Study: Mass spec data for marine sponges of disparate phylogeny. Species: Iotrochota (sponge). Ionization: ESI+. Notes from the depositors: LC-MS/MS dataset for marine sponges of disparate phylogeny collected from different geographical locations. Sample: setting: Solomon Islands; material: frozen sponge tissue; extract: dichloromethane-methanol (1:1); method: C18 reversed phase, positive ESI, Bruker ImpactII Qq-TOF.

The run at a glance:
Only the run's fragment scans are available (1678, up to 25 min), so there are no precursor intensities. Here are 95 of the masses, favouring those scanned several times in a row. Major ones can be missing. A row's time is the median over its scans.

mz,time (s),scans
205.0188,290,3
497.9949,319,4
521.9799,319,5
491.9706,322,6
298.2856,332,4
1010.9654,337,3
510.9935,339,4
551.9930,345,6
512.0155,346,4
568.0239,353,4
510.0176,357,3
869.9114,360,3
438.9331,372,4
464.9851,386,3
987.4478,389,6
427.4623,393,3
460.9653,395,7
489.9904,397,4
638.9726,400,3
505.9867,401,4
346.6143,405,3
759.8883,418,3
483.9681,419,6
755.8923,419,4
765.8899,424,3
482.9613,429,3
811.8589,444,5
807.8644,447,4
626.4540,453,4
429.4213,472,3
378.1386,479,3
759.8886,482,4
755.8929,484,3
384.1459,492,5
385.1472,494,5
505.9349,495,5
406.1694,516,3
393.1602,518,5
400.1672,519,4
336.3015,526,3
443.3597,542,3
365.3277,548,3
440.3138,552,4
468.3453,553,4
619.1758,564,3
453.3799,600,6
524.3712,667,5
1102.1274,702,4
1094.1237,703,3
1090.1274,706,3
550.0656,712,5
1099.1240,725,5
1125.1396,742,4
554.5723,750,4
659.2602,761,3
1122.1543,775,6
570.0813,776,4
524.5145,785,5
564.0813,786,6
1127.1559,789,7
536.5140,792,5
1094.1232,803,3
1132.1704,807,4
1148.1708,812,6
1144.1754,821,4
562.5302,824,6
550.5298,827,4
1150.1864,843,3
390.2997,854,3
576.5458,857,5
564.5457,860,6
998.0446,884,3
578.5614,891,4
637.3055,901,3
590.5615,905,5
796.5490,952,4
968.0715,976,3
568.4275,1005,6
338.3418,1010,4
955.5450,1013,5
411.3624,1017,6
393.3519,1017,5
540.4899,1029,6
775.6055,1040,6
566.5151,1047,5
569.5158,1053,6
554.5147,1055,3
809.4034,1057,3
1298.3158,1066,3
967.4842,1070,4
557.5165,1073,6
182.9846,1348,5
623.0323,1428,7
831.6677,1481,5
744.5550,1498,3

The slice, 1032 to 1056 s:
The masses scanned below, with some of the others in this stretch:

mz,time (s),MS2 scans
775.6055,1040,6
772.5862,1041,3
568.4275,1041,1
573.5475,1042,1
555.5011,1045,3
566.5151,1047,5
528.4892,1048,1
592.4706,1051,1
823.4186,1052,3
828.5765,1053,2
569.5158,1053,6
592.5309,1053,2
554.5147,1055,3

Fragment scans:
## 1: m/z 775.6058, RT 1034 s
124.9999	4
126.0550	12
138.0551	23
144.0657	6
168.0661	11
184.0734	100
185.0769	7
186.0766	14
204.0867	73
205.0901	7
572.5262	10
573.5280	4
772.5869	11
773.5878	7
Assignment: Low-mass fragments fit 168.0661 C8H10NO3+, 144.0657 C6H10NO3+, 138.0551 C7H8NO2+, 126.0550 C6H8NO2+.

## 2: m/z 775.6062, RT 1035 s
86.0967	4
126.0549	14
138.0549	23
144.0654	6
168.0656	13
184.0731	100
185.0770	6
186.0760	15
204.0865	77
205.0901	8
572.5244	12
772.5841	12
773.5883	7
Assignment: Neutral losses: C8H13NO5 to 572.5244. Low-mass fragments fit 168.0656 C8H10NO3+, 144.0654 C6H10NO3+, 138.0549 C7H8NO2+, 126.0549 C6H8NO2+.

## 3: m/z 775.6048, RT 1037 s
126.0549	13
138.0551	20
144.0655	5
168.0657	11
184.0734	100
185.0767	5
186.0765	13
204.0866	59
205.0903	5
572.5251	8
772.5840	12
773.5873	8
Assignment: Low-mass fragments fit 168.0657 C8H10NO3+, 138.0551 C7H8NO2+, 126.0549 C6H8NO2+.

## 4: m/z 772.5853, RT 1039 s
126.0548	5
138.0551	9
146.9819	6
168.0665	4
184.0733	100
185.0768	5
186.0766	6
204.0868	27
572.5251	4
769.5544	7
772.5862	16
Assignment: Ion C43H83NO8P+, likely [M+H]+ of C43H82NO8P; structure open.
Fragment ions: 126.0548 = C6H8NO2+ | 138.0551 = C7H8NO2+ | 184.0733 = C5H15NO4P+ | 204.0868 = C8H14NO5+ | 572.5251 = C34H70NO5+ | 772.5862 = precursor

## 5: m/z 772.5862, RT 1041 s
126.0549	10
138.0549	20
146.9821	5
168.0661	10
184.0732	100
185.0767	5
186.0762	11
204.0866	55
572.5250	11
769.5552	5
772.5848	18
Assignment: Ion C43H83NO8P+, likely [M+H]+ of C43H82NO8P; structure open.
Fragment ions: 126.0549 = C6H8NO2+ | 138.0549 = C7H8NO2+ | 168.0661 = C8H10NO3+ | 184.0732 = C5H15NO4P+ | 204.0866 = C8H14NO5+ | 572.5250 = C34H70NO5+ | 772.5848 = precursor

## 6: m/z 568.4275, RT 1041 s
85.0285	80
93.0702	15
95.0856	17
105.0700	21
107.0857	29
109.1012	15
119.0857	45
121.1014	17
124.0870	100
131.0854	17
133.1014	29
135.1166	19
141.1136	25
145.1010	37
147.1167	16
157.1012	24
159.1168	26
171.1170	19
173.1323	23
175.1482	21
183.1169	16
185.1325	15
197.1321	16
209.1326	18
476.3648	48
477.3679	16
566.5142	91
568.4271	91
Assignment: Low-mass fragments fit 173.1323 C13H17+, 171.1170 C13H15+, 159.1168 C12H15+, 157.1012 C12H13+, 147.1167 C11H15+, 145.1010 C11H13+, 135.1166 C10H15+, 133.1014 C10H13+, 131.0854 C10H11+, 121.1014 C9H13+, 119.0857 C9H11+, 109.1012 C8H13+, 107.0857 C8H11+, 105.0700 C8H9+, 95.0856 C7H11+, 93.0702 C7H9+, 85.0285 C4H5O2+.

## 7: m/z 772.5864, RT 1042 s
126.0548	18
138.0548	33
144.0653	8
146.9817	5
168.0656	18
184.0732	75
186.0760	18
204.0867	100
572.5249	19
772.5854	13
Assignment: Ion C43H83NO8P+, likely [M+H]+ of C43H82NO8P; structure open.
Fragment ions: 126.0548 = C6H8NO2+ | 138.0548 = C7H8NO2+ | 144.0653 = C6H10NO3+ | 168.0656 = C8H10NO3+ | 184.0732 = C5H15NO4P+ | 204.0867 = C8H14NO5+ | 572.5249 = C34H70NO5+ | 772.5854 = precursor

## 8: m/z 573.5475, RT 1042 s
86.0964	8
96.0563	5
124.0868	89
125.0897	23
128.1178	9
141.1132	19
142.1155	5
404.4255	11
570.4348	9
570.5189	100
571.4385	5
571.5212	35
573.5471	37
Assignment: Low-mass fragments fit 128.1178 C6H14N3+, 86.0964 C5H12N+.

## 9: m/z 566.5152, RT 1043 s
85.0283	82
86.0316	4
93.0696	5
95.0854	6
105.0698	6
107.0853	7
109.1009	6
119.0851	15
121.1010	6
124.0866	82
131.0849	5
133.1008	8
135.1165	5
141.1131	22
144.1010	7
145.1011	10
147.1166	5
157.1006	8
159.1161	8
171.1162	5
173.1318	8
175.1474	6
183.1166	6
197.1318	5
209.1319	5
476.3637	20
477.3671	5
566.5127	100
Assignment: Low-mass fragments fit 173.1318 C13H17+, 171.1162 C13H15+, 159.1161 C12H15+, 157.1006 C12H13+, 147.1166 C11H15+, 145.1011 C11H13+, 141.1131 C6H13N4+, 135.1165 C10H15+, 133.1008 C10H13+, 131.0849 C10H11+, 124.0866 C6H10N3+, 121.1010 C9H13+, 119.0851 C9H11+, 109.1009 C8H13+, 107.0853 C8H11+, 105.0698 C8H9+, 95.0854 C7H11+, 93.0696 C7H9+, 85.0283 C4H5O2+.

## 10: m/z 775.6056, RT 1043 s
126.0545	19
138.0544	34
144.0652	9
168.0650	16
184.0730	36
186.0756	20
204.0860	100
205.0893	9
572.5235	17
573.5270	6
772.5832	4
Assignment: Neutral losses: C8H13NO5 to 572.5235. Low-mass fragments fit 144.0652 C6H10NO3+.

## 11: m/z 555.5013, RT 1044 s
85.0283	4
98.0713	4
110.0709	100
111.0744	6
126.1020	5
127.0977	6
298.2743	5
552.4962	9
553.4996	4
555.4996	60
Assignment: Low-mass fragments fit 126.1020 C6H12N3+, 110.0709 C5H8N3+.

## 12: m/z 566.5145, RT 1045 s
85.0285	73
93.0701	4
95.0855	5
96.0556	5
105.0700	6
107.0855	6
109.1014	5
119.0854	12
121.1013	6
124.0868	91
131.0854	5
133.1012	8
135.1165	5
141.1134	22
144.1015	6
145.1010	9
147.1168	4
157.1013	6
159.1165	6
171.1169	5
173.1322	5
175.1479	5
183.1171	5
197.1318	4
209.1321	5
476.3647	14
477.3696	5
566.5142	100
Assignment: Low-mass fragments fit 173.1322 C13H17+, 171.1169 C13H15+, 159.1165 C12H15+, 157.1013 C12H13+, 145.1010 C11H13+, 135.1165 C10H15+, 133.1012 C10H13+, 131.0854 C10H11+, 121.1013 C9H13+, 119.0854 C9H11+, 109.1014 C8H13+, 107.0855 C8H11+, 105.0700 C8H9+, 95.0855 C7H11+, 85.0285 C4H5O2+.

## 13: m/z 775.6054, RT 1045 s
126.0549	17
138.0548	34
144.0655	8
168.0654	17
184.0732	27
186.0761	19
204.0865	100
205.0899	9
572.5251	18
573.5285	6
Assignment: Ion C42H83N2O10+, likely [M+H]+ of C42H82N2O10; structure open.
Fragment ions: 126.0549 = C6H8NO2+ | 138.0548 = C7H8NO2+ | 144.0655 = C6H10NO3+ | 168.0654 = C8H10NO3+ | 186.0761 = C8H12NO4+ | 204.0865 = C8H14NO5+ | 572.5251 = C34H70NO5+
Structure candidates for C42H82N2O10 [M+H]+, most likely first: CCCCCCCCCCCCCCC(O)C(=O)NC(COC1OC(CO)C(O)C(O)C1NC(C)=O)C(O)C(O)CCCCCCCCCCCC(C)C (in silico), p=0.14 | CCCCCCCCCCCCCCC(O)C(=O)NC(COC1OC(CO)C(O)C(O)C1NC(C)=O)C(O)C(O)CCCCCCCCCCCCCC, p=0.05 | none of these, p=0.81

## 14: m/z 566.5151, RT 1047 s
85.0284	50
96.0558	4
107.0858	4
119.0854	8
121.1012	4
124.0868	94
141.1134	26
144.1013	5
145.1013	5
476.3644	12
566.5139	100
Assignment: Low-mass fragments fit 145.1013 C11H13+, 119.0854 C9H11+, 85.0284 C4H5O2+.

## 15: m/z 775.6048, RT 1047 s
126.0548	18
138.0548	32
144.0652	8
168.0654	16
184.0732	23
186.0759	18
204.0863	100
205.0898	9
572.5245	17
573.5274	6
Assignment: Ion C42H83N2O10+, likely [M+H]+ of C42H82N2O10; structure open.
Fragment ions: 126.0548 = C6H8NO2+ | 138.0548 = C7H8NO2+ | 144.0652 = C6H10NO3+ | 168.0654 = C8H10NO3+ | 186.0759 = C8H12NO4+ | 204.0863 = C8H14NO5+ | 572.5245 = C34H70NO5+
Structure candidates for C42H82N2O10 [M+H]+, most likely first: CCCCCCCCCCCCCCC(O)C(=O)NC(COC1OC(CO)C(O)C(O)C1NC(C)=O)C(O)C(O)CCCCCCCCCCCC(C)C (in silico), p=0.14 | CCCCCCCCCCCCCCC(O)C(=O)NC(COC1OC(CO)C(O)C(O)C1NC(C)=O)C(O)C(O)CCCCCCCCCCCCCC, p=0.05 | none of these, p=0.81

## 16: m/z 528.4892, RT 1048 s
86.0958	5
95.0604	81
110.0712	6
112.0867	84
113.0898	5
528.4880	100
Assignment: Candidate ion formulas, none certain: C34H62N3O+, score 0.68. Top candidate: [M+H]+ of C34H61N3O. Assuming C34H62N3O+: peaks explained: 112.0867 C5H10N3+, 110.0712 C5H8N3+, 95.0604 C5H7N2+, 86.0958 C5H12N+.

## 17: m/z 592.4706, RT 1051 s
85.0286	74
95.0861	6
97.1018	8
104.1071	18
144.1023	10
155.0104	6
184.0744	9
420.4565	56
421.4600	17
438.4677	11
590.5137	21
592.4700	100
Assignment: Tentatively the lipid CAR 27:0 (C34H67NO4, [M+K]+). This ion alone may not settle the call.
Fragment ions: 85.0286 = C4H5O2+ | 95.0861 = C7H11+ | 97.1018 = C7H13+ | 104.1071 = C5H14NO+ | 144.1023 = C7H14NO2+ | 155.0104 = C5H8KO3+ | 420.4565 = C29H58N+ | 438.4677 = C29H60NO+ | 592.4700 = precursor

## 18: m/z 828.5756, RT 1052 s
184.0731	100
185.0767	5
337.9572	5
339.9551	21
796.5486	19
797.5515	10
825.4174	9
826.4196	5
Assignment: Ion formula probably C43H84NNaO10P+. This ion alone may not settle the call.
Fragment ions: 796.5486 = C42H80NNaO9P+

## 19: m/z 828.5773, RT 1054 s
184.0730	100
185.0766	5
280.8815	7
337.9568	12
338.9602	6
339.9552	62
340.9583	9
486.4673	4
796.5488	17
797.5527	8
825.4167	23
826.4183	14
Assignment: Ion formula probably C43H84NNaO10P+. This ion alone may not settle the call.
Fragment ions: 486.4673 = C33H60NO+ | 796.5488 = C42H80NNaO9P+

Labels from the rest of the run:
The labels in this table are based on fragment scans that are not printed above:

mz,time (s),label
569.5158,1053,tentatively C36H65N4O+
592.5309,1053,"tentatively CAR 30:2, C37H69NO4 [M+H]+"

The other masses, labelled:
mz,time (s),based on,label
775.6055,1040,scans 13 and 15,probably C42H82N2O10 [M+H]+
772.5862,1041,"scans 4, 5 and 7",probably C43H82NO8P [M+H]+
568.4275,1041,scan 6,not assigned
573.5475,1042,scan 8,not assigned
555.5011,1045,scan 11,not assigned
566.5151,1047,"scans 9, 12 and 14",not assigned
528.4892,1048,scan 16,not assigned
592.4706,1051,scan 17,"tentatively CAR 27:0, C34H67NO4 [M+K]+"
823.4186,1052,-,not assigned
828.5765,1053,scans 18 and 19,tentatively C43H84NNaO10P+
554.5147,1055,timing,probably [M+H]+ of the molecule that gives 592.4706 (tentatively CAR 27:0)

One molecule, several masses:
- At 1051 s, 2 masses probably come from one molecule, tentatively CAR 27:0 (C34H67NO4): 592.4706 [M+K]+ and 554.5147 [M+H]+.